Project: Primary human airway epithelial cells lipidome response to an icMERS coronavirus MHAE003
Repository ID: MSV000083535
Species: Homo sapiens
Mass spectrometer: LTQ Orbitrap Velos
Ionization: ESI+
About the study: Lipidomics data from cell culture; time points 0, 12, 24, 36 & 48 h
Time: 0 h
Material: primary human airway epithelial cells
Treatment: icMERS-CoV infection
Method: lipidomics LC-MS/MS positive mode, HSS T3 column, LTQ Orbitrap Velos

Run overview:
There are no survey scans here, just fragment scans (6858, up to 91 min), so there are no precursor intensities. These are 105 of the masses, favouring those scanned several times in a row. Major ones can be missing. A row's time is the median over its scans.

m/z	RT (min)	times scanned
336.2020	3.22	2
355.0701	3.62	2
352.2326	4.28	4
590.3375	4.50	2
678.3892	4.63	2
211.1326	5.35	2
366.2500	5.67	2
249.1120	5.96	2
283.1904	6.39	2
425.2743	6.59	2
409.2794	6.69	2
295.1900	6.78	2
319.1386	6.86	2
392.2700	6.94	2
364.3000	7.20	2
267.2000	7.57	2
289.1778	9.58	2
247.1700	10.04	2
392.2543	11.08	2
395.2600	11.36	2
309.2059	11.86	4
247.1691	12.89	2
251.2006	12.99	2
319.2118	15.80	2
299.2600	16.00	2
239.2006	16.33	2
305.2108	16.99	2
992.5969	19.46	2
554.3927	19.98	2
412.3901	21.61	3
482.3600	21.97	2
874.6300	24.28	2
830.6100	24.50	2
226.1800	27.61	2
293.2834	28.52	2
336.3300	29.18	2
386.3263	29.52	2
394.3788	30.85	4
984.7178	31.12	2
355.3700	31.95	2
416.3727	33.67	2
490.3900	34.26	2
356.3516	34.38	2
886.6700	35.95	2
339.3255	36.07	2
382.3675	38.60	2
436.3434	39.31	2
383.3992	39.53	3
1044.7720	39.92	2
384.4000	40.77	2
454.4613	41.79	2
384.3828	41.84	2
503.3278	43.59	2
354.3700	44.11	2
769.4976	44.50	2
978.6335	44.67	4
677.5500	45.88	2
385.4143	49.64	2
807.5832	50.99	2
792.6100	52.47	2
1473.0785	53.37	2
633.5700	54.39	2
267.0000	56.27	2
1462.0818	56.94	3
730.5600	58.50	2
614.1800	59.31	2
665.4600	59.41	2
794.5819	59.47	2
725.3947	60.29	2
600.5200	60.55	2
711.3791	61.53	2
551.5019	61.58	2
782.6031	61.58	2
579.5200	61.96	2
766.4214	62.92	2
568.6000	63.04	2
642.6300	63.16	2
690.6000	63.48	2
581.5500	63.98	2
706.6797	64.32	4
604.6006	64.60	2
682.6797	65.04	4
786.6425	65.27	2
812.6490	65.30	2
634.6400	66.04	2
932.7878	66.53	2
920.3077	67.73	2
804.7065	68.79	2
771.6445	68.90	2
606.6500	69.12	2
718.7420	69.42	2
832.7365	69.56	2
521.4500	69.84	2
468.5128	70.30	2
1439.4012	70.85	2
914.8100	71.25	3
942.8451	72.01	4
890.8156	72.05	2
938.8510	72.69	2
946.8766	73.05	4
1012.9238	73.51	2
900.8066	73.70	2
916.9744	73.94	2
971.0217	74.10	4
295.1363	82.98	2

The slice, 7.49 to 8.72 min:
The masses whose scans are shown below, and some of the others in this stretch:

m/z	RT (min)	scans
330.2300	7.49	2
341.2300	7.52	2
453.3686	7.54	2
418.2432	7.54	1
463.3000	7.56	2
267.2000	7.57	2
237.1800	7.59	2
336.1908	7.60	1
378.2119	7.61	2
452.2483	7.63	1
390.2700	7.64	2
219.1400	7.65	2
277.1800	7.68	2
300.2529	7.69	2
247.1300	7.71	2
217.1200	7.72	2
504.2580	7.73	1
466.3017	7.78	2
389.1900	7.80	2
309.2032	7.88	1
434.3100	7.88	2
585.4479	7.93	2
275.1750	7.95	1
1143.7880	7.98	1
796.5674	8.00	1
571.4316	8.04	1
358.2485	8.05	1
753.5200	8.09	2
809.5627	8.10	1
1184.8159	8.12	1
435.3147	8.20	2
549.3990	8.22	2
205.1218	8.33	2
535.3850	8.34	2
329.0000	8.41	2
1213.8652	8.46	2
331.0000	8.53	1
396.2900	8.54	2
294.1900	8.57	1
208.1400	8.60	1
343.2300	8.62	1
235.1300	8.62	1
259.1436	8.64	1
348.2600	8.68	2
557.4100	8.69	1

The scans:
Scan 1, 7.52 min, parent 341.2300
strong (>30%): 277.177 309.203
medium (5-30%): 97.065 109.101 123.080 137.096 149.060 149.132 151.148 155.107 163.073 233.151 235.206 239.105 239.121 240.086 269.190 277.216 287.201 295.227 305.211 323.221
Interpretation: Losses from the precursor: CH4O to 309.203. Low-mass fragments fit 151.148 C11H19+, 149.132 C11H17+, 109.101 C8H13+. Formula: undetermined. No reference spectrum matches.

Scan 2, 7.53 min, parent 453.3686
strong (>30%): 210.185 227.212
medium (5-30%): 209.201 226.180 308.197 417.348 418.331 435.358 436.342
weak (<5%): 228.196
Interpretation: Tentative composition C26H49N2O4+.
Peak formulas, by exact mass:
- 436.342: C26H46NO4+ (loss of NH3)
- 435.358: C26H47N2O3+ (loss of H2O)
- 418.331: C26H44NO3+ (loss of H2O + NH3)
- 417.348: C26H45N2O2+ (loss of 2 H2O)
- 308.197: C18H28O4+•
- 227.212: C13H27N2O+
- 226.180: C13H24NO2+
- 210.185: C13H24NO+
- 209.201: C13H25N2+

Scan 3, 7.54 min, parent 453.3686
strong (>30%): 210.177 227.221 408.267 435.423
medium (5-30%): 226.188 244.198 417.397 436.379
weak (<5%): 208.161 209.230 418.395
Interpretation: Tentative composition C26H49N2O4+. A better scan would help confirm this. Much of the strong signal is not assigned to this ion.

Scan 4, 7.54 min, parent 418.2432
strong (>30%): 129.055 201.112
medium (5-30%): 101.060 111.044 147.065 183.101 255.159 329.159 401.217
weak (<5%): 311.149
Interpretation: Formula C20H32O8, ion [M+NH4]+. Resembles (AA-BD)2 cylic (O=C1CCCCC(=O)OCCCCOC(=O)CCCCC(=O)OCCCCO1) but not peak for peak; possibly an isomer.
Peak formulas, by exact mass:
- 401.217: C20H33O8+ (loss of NH3)
- 255.159: C14H23O4+
- 201.112: C10H17O4+
- 183.101: C10H15O3+
- 147.065: C6H11O4+
- 129.055: C6H9O3+
- 111.044: C6H7O2+
- 101.060: C5H9O2+

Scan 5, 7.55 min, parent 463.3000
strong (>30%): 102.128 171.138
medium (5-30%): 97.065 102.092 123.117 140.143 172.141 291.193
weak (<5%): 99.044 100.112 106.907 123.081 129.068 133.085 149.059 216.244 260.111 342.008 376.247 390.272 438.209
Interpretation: Low-mass fragments fit 140.143 C9H18N+, 123.117 C9H15+, 102.128 C6H16N+, 102.092 C5H12NO+. Candidate ion formulas, none certain: C22H43N2O8+ 0.23. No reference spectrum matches.

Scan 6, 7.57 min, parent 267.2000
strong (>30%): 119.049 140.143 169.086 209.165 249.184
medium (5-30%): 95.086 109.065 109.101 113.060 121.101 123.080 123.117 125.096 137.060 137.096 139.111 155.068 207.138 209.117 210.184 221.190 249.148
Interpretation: Formula: undetermined. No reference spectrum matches.

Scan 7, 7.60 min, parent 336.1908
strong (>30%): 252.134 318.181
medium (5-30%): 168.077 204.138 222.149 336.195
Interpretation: Formula only (level 4): C17H25N3O4, [M+H]+.
Peak formulas, by exact mass:
- 336.195: C17H26N3O4+ precursor
- 318.181: C17H24N3O3+ (loss of H2O)
- 252.134: C12H18N3O3+ (loss of C5H8O)
- 222.149: C13H20NO2+
- 204.138: C13H18NO+
- 168.077: C7H10N3O2+

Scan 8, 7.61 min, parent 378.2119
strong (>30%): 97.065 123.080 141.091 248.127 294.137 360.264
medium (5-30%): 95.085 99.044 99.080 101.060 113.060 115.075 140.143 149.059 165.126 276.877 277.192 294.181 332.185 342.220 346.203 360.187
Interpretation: Low-mass fragments fit 140.143 C9H18N+, 115.075 C6H11O2+, 113.060 C6H9O2+, 101.060 C5H9O2+, 97.065 C6H9O+, 95.085 C7H11+. Formula: undetermined. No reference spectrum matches.

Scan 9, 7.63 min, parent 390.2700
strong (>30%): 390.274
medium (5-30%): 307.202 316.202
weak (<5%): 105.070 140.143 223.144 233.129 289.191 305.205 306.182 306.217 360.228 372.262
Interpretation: Low-mass fragments fit 140.143 C9H18N+, 105.070 C8H9+. Formula: undetermined. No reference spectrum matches.

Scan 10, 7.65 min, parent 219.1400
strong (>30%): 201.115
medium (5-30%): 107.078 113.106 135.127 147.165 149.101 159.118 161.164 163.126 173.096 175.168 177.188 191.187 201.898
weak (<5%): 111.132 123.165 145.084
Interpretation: Losses from the precursor: C2H4O2 to 159.118. Formula: undetermined. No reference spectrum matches.

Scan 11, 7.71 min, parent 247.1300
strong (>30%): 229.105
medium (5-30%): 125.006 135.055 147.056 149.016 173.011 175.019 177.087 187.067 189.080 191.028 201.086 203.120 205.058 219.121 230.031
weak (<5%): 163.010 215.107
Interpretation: Ion formula C13H20NaO3+; adduct and structure open. This ion alone may not settle the call. Much of the strong signal is not assigned to this ion.

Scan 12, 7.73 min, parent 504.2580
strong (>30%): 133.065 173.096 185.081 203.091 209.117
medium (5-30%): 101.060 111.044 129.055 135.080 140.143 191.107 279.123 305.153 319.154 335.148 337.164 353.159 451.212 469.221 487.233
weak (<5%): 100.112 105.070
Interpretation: Ion C27H38NO8+, likely [M+NH4]+ of C27H34O8; structure open.
Ranked candidates for C27H34O8 [M+NH4]+:
- CC(C)(c1ccc(OCC(O)COC(=O)CCCCC(=O)O)cc1)c1ccc(OCC2CO2)cc1 (in silico) (0.18)
- none of these (0.82)
Peak formulas, by exact mass:
- 487.233: C27H35O8+ (loss of NH3)
- 469.221: C27H33O7+ (loss of H2O + NH3)
- 451.212: C27H31O6+ (loss of 2 H2O + NH3)
- 353.159: C18H25O7+
- 337.164: C18H25O6+
- 335.148: C18H23O6+
- 319.154: C18H23O5+
- 279.123: C15H19O5+
- 209.117: C12H17O3+
- 203.091: C9H15O5+
- 191.107: C12H15O2+
- 185.081: C9H13O4+
- 173.096: C12H13O+
- 135.080: C9H11O+
- 133.065: C9H9O+
- 129.055: C6H9O3+
- 111.044: C6H7O2+
- 101.060: C5H9O2+

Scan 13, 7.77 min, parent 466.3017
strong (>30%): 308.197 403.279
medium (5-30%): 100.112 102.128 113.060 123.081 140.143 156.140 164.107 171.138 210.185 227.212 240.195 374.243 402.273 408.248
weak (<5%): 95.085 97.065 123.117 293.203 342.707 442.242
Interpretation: Low-mass fragments fit 171.138 C10H19O2+, 164.107 C10H14NO+, 140.143 C9H18N+, 123.081 C8H11O+, 113.060 C6H9O2+, 102.128 C6H16N+, 100.112 C6H14N+. Formula: undetermined. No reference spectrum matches.

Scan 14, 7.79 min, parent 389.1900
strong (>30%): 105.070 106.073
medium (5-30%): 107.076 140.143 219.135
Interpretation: Low-mass fragments fit 140.143 C9H18N+, 105.070 C8H9+. Candidate ion formulas, none certain: C17H29N2O8+ 0.09. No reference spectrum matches.

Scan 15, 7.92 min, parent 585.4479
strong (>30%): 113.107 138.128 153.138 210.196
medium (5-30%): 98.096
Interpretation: Low-mass fragments fit 153.138 C9H17N2+, 138.128 C9H16N+, 113.107 C6H13N2+, 98.096 C6H12N+. Formula: undetermined. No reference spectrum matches.

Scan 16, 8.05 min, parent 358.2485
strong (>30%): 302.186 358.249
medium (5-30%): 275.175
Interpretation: Ion C21H32N3O2+, likely [M+H]+ of C21H31N3O2; structure open.
Peak formulas, by exact mass:
- 358.249: C21H32N3O2+ precursor
- 302.186: C17H24N3O2+ (loss of C4H8)
- 275.175: C16H23N2O2+ (loss of C5H9N)

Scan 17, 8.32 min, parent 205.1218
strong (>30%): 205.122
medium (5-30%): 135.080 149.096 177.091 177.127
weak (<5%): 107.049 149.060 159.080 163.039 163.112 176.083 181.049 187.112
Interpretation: Ion formula C13H17O2+; adduct and structure open.
Peak formulas, by exact mass:
- 205.122: C13H17O2+ precursor
- 187.112: C13H15O+ (loss of H2O)
- 177.127: C12H17O+ (loss of CO)
- 177.091: C11H13O2+ (loss of C2H4)
- 163.112: C11H15O+ (loss of C2H2O)
- 159.080: C11H11O+ (loss of C2H6O)
- 149.096: C10H13O+ (loss of C3H4O)
- 149.060: C9H9O2+ (loss of C4H8)
- 135.080: C9H11O+ (loss of C4H6O)
- 107.049: C7H7O+ (loss of C6H10O)

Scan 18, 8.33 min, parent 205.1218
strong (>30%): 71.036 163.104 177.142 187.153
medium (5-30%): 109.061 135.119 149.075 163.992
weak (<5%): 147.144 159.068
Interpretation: Tentative composition C13H17O2+. A better scan would help confirm this. Much of the strong signal is not assigned to this ion.

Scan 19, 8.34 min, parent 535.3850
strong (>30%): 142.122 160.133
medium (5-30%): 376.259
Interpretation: Candidate ion formulas, none certain: C29H51N4O5+ 0.13. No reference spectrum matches.

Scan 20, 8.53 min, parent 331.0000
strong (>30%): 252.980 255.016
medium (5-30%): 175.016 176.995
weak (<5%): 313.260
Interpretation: Tentative composition C10H14KN2O4S2+. The selected precursor is its M+2 isotope peak.

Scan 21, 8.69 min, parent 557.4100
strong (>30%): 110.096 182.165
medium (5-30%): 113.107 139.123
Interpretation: Low-mass fragments fit 139.123 C8H15N2+, 113.107 C6H13N2+, 110.096 C7H12N+. Formula: undetermined. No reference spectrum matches.

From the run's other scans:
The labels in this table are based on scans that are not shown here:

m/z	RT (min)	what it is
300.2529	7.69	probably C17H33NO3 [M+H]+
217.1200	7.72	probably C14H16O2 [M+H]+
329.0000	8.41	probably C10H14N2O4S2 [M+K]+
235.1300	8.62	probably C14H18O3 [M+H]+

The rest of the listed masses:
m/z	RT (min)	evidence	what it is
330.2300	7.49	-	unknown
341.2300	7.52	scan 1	unknown
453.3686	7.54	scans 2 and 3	tentatively C26H49N2O4+
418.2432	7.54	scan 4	tentatively (AA-BD)2 cylic or an isomer, C20H32O8 [M+NH4]+, usually a lab contaminant
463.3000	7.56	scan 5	unknown
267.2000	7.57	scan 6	unknown
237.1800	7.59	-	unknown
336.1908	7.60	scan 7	probably C17H25N3O4 [M+H]+
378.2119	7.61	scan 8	unknown
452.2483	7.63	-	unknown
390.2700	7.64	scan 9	unknown
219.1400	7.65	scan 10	unknown
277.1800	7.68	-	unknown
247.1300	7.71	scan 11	probably C13H20NaO3+ (the spectrum may be mixed)
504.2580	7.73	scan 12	probably C27H34O8 [M+NH4]+
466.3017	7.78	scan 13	unknown
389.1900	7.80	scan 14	unknown
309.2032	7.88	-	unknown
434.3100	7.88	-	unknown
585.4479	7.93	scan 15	unknown
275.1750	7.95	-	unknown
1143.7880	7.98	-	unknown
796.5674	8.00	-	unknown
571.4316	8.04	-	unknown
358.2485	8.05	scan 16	probably C21H31N3O2 [M+H]+
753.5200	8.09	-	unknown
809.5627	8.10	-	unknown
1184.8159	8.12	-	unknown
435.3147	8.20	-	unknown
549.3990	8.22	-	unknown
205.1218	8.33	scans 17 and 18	C13H17O2+
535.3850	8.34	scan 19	unknown
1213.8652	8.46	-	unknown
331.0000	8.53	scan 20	perhaps an isotope peak of C10H14KN2O4S2+
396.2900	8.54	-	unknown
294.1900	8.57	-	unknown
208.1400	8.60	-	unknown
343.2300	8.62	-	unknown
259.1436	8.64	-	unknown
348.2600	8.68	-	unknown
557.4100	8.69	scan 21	unknown